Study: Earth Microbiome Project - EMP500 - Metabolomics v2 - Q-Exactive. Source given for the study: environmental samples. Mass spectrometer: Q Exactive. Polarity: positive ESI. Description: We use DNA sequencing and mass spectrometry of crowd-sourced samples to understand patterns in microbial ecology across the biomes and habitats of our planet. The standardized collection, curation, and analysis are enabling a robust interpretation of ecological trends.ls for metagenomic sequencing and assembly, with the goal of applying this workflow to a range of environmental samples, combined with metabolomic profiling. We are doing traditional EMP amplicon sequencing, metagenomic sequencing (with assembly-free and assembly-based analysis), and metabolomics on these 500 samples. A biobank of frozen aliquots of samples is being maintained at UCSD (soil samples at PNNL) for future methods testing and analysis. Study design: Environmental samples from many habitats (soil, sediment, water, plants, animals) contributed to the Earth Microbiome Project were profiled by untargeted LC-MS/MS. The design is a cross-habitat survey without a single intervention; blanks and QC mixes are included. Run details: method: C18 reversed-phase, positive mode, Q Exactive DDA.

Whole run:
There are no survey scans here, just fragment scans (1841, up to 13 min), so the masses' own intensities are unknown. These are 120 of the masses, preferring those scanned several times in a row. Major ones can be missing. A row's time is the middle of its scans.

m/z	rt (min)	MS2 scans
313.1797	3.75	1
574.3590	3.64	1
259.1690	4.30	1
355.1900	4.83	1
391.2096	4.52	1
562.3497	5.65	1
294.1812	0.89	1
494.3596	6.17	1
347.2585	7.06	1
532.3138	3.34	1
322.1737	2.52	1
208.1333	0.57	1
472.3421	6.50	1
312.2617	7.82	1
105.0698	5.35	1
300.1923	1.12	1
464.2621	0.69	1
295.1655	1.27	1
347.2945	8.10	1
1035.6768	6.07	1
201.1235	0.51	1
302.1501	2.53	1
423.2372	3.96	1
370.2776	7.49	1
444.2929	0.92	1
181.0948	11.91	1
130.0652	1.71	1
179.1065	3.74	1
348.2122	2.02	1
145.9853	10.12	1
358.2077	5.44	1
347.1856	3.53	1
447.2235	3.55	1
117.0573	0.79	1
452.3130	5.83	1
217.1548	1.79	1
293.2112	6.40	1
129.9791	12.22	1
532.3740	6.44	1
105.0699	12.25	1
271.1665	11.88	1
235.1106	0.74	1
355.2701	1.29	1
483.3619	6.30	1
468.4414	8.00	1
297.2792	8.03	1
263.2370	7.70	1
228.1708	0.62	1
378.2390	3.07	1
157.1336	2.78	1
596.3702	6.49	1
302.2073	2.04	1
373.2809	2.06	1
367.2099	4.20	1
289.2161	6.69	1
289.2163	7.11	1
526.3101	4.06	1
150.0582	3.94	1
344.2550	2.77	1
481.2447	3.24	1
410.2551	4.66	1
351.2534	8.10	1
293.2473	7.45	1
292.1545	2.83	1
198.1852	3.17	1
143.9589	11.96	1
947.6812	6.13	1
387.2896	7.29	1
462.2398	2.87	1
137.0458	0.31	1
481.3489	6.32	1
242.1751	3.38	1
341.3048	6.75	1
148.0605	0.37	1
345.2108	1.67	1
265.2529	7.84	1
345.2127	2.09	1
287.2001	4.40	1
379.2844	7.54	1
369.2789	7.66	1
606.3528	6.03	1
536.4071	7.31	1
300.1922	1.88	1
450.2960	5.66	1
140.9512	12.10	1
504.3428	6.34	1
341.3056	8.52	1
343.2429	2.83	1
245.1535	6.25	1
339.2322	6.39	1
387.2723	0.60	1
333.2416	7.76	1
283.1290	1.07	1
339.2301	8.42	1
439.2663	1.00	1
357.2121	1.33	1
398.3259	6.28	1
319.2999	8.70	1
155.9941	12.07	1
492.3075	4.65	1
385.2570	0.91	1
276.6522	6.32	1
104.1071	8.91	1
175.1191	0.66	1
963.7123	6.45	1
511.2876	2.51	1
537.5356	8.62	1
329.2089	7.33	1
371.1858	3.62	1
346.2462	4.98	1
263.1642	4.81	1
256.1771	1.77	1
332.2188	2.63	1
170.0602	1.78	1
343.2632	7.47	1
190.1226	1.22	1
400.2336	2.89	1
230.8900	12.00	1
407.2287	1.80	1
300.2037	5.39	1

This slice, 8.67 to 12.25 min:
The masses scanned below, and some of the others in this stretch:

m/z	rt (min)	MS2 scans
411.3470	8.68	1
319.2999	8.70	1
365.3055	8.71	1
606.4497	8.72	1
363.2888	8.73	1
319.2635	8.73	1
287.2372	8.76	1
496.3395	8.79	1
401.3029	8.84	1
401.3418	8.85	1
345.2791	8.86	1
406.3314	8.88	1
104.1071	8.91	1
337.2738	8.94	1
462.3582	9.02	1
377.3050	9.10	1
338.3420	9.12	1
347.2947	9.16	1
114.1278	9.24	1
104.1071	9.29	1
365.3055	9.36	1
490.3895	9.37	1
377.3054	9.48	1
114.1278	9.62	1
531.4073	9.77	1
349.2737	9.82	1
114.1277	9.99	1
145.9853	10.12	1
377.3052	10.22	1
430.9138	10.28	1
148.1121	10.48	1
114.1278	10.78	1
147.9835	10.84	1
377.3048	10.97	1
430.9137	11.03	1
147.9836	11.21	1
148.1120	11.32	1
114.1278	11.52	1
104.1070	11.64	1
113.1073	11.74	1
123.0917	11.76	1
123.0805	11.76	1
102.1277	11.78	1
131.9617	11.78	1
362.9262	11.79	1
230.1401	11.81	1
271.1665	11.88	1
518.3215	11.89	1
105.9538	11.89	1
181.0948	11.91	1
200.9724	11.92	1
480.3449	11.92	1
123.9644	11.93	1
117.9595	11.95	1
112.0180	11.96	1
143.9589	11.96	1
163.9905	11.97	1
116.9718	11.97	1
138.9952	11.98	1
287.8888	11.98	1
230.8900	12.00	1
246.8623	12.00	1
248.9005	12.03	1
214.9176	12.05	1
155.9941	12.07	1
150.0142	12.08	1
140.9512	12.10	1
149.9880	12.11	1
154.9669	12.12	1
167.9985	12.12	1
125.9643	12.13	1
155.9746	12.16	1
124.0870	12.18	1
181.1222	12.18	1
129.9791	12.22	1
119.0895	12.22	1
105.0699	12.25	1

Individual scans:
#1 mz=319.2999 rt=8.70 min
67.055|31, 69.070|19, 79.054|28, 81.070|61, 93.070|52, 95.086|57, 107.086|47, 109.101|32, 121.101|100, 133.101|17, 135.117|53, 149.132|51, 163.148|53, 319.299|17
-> Composition C22H39O+; not identified further. Class: Fatty Acyls.
Fragment ions:
319.299 = C22H39O+ (precursor)
163.148 = C12H19+ (loss of C10H20O)
149.132 = C11H17+ (loss of C11H22O)
135.117 = C10H15+ (loss of C12H24O)
133.101 = C10H13+ (loss of C12H26O)
121.101 = C9H13+ (loss of C13H26O)
109.101 = C8H13+
107.086 = C8H11+
95.086 = C7H11+
93.070 = C7H9+
81.070 = C6H9+
79.054 = C6H7+
69.070 = C5H9+
67.055 = C5H7+

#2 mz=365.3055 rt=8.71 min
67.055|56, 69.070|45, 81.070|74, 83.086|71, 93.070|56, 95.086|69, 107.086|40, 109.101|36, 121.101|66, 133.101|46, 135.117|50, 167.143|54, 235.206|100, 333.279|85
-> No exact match. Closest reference: FA 18:1;O methyl ester ([M+H-H2O]+ 295.2632), shifted by +70.0419 (+C4H6O). Ion formula C23H41O3+. The scaffold is a hypothesis.
Fragment ions:
333.279 = C22H37O2+ (loss of CH4O)
235.206 = C16H27O+ (loss of C7H14O2)
167.143 = C11H19O+ (loss of C12H22O2)
135.117 = C10H15+
133.101 = C10H13+
121.101 = C9H13+
109.101 = C8H13+
107.086 = C8H11+
95.086 = C7H11+
93.070 = C7H9+
83.086 = C6H11+
81.070 = C6H9+
69.070 = C5H9+
67.055 = C5H7+

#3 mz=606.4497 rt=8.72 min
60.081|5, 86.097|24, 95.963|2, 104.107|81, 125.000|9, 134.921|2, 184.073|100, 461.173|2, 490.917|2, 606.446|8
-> Lipid: LPC 24:1 (C32H64NO7P, [M+H]+).
Fragment ions:
606.446 = C32H65NO7P+ (precursor)
184.073 = C5H15NO4P+
125.000 = C2H6O4P+
104.107 = C5H14NO+
86.097 = C5H12N+
60.081 = C3H10N+

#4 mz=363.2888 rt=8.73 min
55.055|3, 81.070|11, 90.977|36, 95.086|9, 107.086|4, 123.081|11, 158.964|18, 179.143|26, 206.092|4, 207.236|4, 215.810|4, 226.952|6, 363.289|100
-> Composition C23H39O3+; not identified further. A better scan would help confirm this.

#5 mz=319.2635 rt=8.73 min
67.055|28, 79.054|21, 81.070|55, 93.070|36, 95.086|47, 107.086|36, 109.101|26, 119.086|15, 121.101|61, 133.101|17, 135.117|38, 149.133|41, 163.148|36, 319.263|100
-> Composition C21H35O2+; not identified further.
Fragment ions:
319.263 = C21H35O2+ (precursor)
163.148 = C12H19+ (loss of C9H16O2)
149.133 = C11H17+ (loss of C10H18O2)
135.117 = C10H15+ (loss of C11H20O2)
133.101 = C10H13+ (loss of C11H22O2)
121.101 = C9H13+ (loss of C12H22O2)
119.086 = C9H11+
109.101 = C8H13+
107.086 = C8H11+
95.086 = C7H11+
93.070 = C7H9+
81.070 = C6H9+
79.054 = C6H7+
67.055 = C5H7+

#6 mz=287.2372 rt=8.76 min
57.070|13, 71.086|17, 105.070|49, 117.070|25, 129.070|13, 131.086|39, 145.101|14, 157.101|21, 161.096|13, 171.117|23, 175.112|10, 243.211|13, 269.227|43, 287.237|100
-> Composition C20H31O+; not identified further.
Fragment ions:
287.237 = C20H31O+ (precursor)
269.227 = C20H29+ (loss of H2O)
243.211 = C18H27+ (loss of C2H4O)
175.112 = C12H15O+ (loss of C8H16)
171.117 = C13H15+ (loss of C7H16O)
161.096 = C11H13O+ (loss of C9H18)
157.101 = C12H13+ (loss of C8H18O)
145.101 = C11H13+ (loss of C9H18O)
131.086 = C10H11+ (loss of C10H20O)
129.070 = C10H9+ (loss of C10H22O)
117.070 = C9H9+ (loss of C11H22O)
105.070 = C8H9+ (loss of C12H22O)
71.086 = C5H11+
57.070 = C4H9+

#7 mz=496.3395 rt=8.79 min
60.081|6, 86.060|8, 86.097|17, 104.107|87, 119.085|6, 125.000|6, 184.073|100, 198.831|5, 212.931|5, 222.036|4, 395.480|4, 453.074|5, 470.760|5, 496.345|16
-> lysophosphatidylcholine; LPC 16:0; C24H50NO7P; [M+H]+.
Fragment ions:
496.345 = C24H51NO7P+ (precursor)
184.073 = C5H15NO4P+
125.000 = C2H6O4P+
119.085 = C9H11+
104.107 = C5H14NO+
86.097 = C5H12N+
86.060 = C4H8NO+
60.081 = C3H10N+

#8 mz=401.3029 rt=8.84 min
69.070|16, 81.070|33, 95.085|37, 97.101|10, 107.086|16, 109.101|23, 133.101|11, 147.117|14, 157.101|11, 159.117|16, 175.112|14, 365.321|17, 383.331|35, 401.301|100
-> Small ions: 159.117 C12H15+, 157.101 C12H13+, 147.117 C11H15+, 133.101 C10H13+, 109.101 C8H13+, 107.086 C8H11+, 97.101 C7H13+, 95.085 C7H11+, 81.070 C6H9+, 69.070 C5H9+.

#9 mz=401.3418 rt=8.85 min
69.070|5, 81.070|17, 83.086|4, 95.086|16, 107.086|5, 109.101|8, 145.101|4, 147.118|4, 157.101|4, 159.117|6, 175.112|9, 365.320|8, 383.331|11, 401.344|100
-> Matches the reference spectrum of 7-Oxocholesterol. Formula C27H44O2, ion [M+H]+, structure C1CC(C(C)CCCC(C)C)C2(C)CCC3C(C(=O)C=C4CC(O)CCC43C)C12. Class: Lipids and lipid-like molecules / Steroids and steroid derivatives.
Fragment ions:
401.344 = C27H45O2+ (precursor)
383.331 = C27H43O+ (loss of H2O)
365.320 = C27H41+ (loss of 2 H2O)
175.112 = C12H15O+
159.117 = C12H15+
157.101 = C12H13+
147.118 = C11H15+
145.101 = C11H13+
109.101 = C8H13+
107.086 = C8H11+
95.086 = C7H11+
83.086 = C6H11+
81.070 = C6H9+
69.070 = C5H9+

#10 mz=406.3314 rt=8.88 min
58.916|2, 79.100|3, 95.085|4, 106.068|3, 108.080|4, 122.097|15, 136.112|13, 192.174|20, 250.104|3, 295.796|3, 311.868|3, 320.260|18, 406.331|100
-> Composition C25H44NO3+; not identified further.
Fragment ions:
406.331 = C25H44NO3+ (precursor)
320.260 = C20H34NO2+ (loss of C5H10O)
192.174 = C13H22N+
136.112 = C9H14N+
122.097 = C8H12N+
108.080 = C7H10N+
95.085 = C7H11+

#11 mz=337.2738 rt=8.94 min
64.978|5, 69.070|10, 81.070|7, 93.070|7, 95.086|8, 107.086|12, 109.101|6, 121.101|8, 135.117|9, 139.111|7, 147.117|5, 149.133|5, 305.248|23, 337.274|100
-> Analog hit: FA 18:1;O methyl ester | [M+H-H2O]+ | delta +42.0106 | +C2H2O. That gives C21H37O3+. The scaffold is a hypothesis.
Fragment ions:
337.274 = C21H37O3+ (precursor)
305.248 = C20H33O2+ (loss of CH4O)
149.133 = C11H17+ (loss of C10H20O3)
147.117 = C11H15+ (loss of C10H22O3)
139.111 = C9H15O+ (loss of C12H22O2)
135.117 = C10H15+
121.101 = C9H13+
109.101 = C8H13+
107.086 = C8H11+
95.086 = C7H11+
93.070 = C7H9+
81.070 = C6H9+
69.070 = C5H9+

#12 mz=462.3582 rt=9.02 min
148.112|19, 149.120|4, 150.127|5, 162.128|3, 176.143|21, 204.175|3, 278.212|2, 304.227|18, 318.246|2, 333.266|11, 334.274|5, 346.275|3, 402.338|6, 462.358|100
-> Ion formula probably C28H48NO4+. Another ion of the same compound would help confirm this.
Fragment ions:
462.358 = C28H48NO4+ (precursor)
402.338 = C26H44NO2+ (loss of C2H4O2)
346.275 = C22H36NO2+ (loss of C6H12O2)
334.274 = C21H36NO2+ (loss of C7H12O2)
333.266 = C21H35NO2+•
304.227 = C19H30NO2+ (loss of C9H18O2)
278.212 = C17H28NO2+ (loss of C11H20O2)
204.175 = C14H22N+
176.143 = C12H18N+
162.128 = C11H16N+
150.127 = C10H16N+

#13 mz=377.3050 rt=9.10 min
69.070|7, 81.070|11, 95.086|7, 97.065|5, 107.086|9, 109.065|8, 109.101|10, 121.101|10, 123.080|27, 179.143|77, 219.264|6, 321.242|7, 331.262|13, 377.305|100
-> Composition C24H41O3+; not identified further.
Fragment ions:
377.305 = C24H41O3+ (precursor)
331.262 = C22H35O2+ (loss of C2H6O)
321.242 = C20H33O3+ (loss of C4H8)
179.143 = C12H19O+ (loss of C12H22O2)
123.080 = C8H11O+
121.101 = C9H13+
109.101 = C8H13+
109.065 = C7H9O+
107.086 = C8H11+
97.065 = C6H9O+
95.086 = C7H11+
81.070 = C6H9+
69.070 = C5H9+

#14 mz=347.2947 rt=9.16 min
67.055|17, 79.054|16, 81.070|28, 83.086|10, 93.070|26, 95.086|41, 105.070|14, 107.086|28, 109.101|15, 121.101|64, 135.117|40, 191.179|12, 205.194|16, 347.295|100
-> Composition C23H39O2+; not identified further.
Fragment ions:
347.295 = C23H39O2+ (precursor)
205.194 = C15H25+ (loss of C8H14O2)
191.179 = C14H23+ (loss of C9H16O2)
135.117 = C10H15+
121.101 = C9H13+
109.101 = C8H13+
107.086 = C8H11+
105.070 = C8H9+
95.086 = C7H11+
93.070 = C7H9+
83.086 = C6H11+
81.070 = C6H9+
79.054 = C6H7+
67.055 = C5H7+

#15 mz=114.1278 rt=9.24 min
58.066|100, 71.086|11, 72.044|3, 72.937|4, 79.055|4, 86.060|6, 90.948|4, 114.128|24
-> Composition C7H16N+; not identified further.
Fragment ions:
114.128 = C7H16N+ (precursor)
71.086 = C5H11+ (loss of C2H5N)
58.066 = C3H8N+ (loss of C4H8)

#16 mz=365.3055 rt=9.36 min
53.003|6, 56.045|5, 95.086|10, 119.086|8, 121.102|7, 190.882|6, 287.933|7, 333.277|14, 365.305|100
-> C23H41O3+; most likely C23H40O3 as [M+H]+. No structure assigned.

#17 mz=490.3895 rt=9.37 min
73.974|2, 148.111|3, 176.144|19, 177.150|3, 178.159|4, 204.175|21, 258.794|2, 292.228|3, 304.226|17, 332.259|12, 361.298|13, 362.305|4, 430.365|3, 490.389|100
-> Ion formula probably C30H52NO4+.
Fragment ions:
490.389 = C30H52NO4+ (precursor)
362.305 = C23H40NO2+ (loss of C7H12O2)
361.298 = C23H39NO2+•
332.259 = C21H34NO2+ (loss of C9H18O2)
304.226 = C19H30NO2+ (loss of C11H22O2)
204.175 = C14H22N+
178.159 = C12H20N+
176.144 = C12H18N+
148.111 = C10H14N+

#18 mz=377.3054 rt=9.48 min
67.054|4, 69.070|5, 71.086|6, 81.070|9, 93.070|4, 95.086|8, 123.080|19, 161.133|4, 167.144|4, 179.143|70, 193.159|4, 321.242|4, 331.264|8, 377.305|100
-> Composition C24H41O3+; not identified further. Class: Fatty Acyls.
Fragment ions:
377.305 = C24H41O3+ (precursor)
331.264 = C22H35O2+ (loss of C2H6O)
321.242 = C20H33O3+ (loss of C4H8)
193.159 = C13H21O+ (loss of C11H20O2)
179.143 = C12H19O+ (loss of C12H22O2)
161.133 = C12H17+
123.080 = C8H11O+
95.086 = C7H11+
93.070 = C7H9+
81.070 = C6H9+
71.086 = C5H11+
69.070 = C5H9+
67.054 = C5H7+

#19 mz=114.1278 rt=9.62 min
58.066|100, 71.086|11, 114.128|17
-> Composition C7H16N+; not identified further.
Fragment ions:
114.128 = C7H16N+ (precursor)
71.086 = C5H11+ (loss of C2H5N)
58.066 = C3H8N+ (loss of C4H8)

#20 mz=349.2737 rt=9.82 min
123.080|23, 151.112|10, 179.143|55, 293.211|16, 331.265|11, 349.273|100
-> Composition C22H37O3+; not identified further.
Fragment ions:
349.273 = C22H37O3+ (precursor)
293.211 = C18H29O3+ (loss of C4H8)
179.143 = C12H19O+ (loss of C10H18O2)
151.112 = C10H15O+ (loss of C12H22O2)
123.080 = C8H11O+

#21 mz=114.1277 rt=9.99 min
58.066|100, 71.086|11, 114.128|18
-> Composition C7H16N+; not identified further.
Fragment ions:
114.128 = C7H16N+ (precursor)
71.086 = C5H11+ (loss of C2H5N)
58.066 = C3H8N+ (loss of C4H8)

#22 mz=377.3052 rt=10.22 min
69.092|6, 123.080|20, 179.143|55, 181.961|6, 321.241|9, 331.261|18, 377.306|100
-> C24H41O3+; most likely C24H40O3 as [M+H]+. No structure assigned.
Candidates for C24H40O3 [M+H]+, with the chance of each:
CCCCCc1oc(C=CCCCCCCCCC(=O)OCC)c(C)c1C (in silico) 0.19
something else 0.81
Fragment ions:
377.306 = C24H41O3+ (precursor)
179.143 = C12H19O+ (loss of C12H22O2)
123.080 = C8H11O+

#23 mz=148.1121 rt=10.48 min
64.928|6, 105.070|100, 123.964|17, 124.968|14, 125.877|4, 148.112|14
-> Composition C10H14N+; not identified further.
Fragment ions:
148.112 = C10H14N+ (precursor)
105.070 = C8H9+ (loss of C2H5N)

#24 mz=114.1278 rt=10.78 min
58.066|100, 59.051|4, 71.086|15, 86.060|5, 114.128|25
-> Composition C7H16N+; not identified further.
Fragment ions:
114.128 = C7H16N+ (precursor)
71.086 = C5H11+ (loss of C2H5N)
58.066 = C3H8N+ (loss of C4H8)

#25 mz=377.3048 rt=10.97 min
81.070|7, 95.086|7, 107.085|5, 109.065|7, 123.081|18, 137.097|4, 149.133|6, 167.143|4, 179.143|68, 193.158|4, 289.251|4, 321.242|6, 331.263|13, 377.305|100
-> Composition C24H41O3+; not identified further. Class: Fatty Acyls.
Fragment ions:
377.305 = C24H41O3+ (precursor)
331.263 = C22H35O2+ (loss of C2H6O)
321.242 = C20H33O3+ (loss of C4H8)
289.251 = C20H33O+ (loss of C4H8O2)
193.158 = C13H21O+ (loss of C11H20O2)
179.143 = C12H19O+ (loss of C12H22O2)
167.143 = C11H19O+
149.133 = C11H17+
137.097 = C9H13O+
123.081 = C8H11O+
109.065 = C7H9O+
107.085 = C8H11+
95.086 = C7H11+
81.070 = C6H9+

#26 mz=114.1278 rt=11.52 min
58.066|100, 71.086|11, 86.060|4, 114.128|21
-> Composition C7H16N+; not identified further.
Fragment ions:
114.128 = C7H16N+ (precursor)
71.086 = C5H11+ (loss of C2H5N)
58.066 = C3H8N+ (loss of C4H8)

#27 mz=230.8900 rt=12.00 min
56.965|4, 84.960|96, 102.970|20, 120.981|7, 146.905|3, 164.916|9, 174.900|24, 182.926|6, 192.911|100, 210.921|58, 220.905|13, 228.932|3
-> Reads as inorganic or metal-containing ion.

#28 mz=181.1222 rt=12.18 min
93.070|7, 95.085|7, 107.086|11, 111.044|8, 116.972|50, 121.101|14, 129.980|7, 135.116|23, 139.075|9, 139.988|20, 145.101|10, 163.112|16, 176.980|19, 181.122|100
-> Likely Dihydroactinidiolide, CC1(C)CCCC2(C)OC(=O)C=C12 (C11H16O2, [M+H]+).
Candidates for C11H16O2 [M+H]+, with the chance of each:
Dihydroactinidiolide, CC1(C)CCCC2(C)OC(=O)C=C12 0.81
something else 0.19
Fragment ions:
181.122 = C11H17O2+ (precursor)
163.112 = C11H15O+ (loss of H2O)
145.101 = C11H13+ (loss of 2 H2O)
139.075 = C8H11O2+ (loss of C3H6)
135.116 = C10H15+ (loss of CH2O2)
121.101 = C9H13+ (loss of C2H4O2)
111.044 = C6H7O2+ (loss of C5H10)
107.086 = C8H11+ (loss of C3H6O2)
95.085 = C7H11+ (loss of C4H6O2)
93.070 = C7H9+ (loss of C4H8O2)

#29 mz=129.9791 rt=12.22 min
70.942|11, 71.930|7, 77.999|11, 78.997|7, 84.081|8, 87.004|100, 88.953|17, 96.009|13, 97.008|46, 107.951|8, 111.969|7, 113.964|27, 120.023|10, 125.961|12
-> No annotation.

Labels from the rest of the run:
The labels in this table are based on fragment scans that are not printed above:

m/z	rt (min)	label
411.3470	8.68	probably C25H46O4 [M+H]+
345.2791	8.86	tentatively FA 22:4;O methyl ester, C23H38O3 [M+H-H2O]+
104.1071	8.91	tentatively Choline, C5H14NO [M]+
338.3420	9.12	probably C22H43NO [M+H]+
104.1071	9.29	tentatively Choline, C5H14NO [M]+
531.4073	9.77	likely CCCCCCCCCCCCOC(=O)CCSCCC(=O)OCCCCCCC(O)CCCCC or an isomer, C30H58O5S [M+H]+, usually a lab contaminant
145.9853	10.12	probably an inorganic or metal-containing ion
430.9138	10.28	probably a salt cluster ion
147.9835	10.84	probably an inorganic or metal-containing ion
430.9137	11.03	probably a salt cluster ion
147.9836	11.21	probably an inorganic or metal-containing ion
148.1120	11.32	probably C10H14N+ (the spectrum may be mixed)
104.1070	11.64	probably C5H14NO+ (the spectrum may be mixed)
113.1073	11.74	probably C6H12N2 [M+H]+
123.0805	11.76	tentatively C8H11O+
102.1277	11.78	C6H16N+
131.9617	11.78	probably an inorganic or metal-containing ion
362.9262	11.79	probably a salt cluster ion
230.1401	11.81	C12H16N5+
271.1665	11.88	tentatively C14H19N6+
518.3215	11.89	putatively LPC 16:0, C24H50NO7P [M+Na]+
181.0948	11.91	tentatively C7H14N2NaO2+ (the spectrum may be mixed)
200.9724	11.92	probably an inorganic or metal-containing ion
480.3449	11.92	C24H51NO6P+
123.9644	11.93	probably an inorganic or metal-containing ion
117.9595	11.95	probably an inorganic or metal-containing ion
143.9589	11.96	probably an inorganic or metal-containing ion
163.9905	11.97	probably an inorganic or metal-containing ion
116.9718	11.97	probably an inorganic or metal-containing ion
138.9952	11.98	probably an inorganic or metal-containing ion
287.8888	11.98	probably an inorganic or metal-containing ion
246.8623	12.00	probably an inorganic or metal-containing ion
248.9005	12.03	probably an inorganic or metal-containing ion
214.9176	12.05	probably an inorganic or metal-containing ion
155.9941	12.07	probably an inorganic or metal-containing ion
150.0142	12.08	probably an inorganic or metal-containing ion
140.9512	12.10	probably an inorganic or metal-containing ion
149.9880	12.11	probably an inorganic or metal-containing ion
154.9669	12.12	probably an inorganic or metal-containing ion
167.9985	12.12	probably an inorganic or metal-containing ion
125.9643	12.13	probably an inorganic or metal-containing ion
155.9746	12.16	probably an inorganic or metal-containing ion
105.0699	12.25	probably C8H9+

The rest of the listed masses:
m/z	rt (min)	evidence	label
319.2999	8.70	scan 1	C22H39O+
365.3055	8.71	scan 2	C23H41O3+
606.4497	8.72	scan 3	LPC 24:1, C32H64NO7P [M+H]+
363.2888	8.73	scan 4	probably C23H39O3+
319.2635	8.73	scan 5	C21H35O2+
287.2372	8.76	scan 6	C20H31O+
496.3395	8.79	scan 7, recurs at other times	LPC 16:0, C24H50NO7P [M+H]+ (perhaps background, or a peak's tail)
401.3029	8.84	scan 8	not assigned
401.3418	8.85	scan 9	putatively 7-Oxocholesterol, C27H44O2 [M+H]+
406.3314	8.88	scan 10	C25H44NO3+
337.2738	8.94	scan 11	C21H37O3+
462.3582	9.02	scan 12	tentatively C28H48NO4+
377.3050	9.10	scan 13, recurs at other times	C24H41O3+ (perhaps background, or a peak's tail)
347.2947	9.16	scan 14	C23H39O2+
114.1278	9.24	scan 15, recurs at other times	C7H16N+ (perhaps background, or a peak's tail)
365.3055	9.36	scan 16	probably C23H40O3 [M+H]+
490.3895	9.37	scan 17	tentatively C30H52NO4+
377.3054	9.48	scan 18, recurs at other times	C24H41O3+ (perhaps background, or a peak's tail)
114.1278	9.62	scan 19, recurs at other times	C7H16N+ (perhaps background, or a peak's tail)
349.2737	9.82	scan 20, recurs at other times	C22H37O3+ (perhaps background, or a peak's tail)
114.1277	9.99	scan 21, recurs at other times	C7H16N+ (perhaps background, or a peak's tail)
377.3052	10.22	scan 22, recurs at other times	probably C24H40O3 [M+H]+ (perhaps background, or a peak's tail)
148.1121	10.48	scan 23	C10H14N+
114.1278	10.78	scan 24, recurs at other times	C7H16N+ (perhaps background, or a peak's tail)
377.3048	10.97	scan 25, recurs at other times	C24H41O3+ (perhaps background, or a peak's tail)
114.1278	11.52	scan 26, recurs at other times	C7H16N+ (perhaps background, or a peak's tail)
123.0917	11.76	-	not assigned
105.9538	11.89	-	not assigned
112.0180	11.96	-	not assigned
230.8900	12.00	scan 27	probably an inorganic or metal-containing ion
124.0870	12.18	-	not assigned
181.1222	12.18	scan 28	likely Dihydroactinidiolide, C11H16O2 [M+H]+
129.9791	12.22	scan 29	not assigned
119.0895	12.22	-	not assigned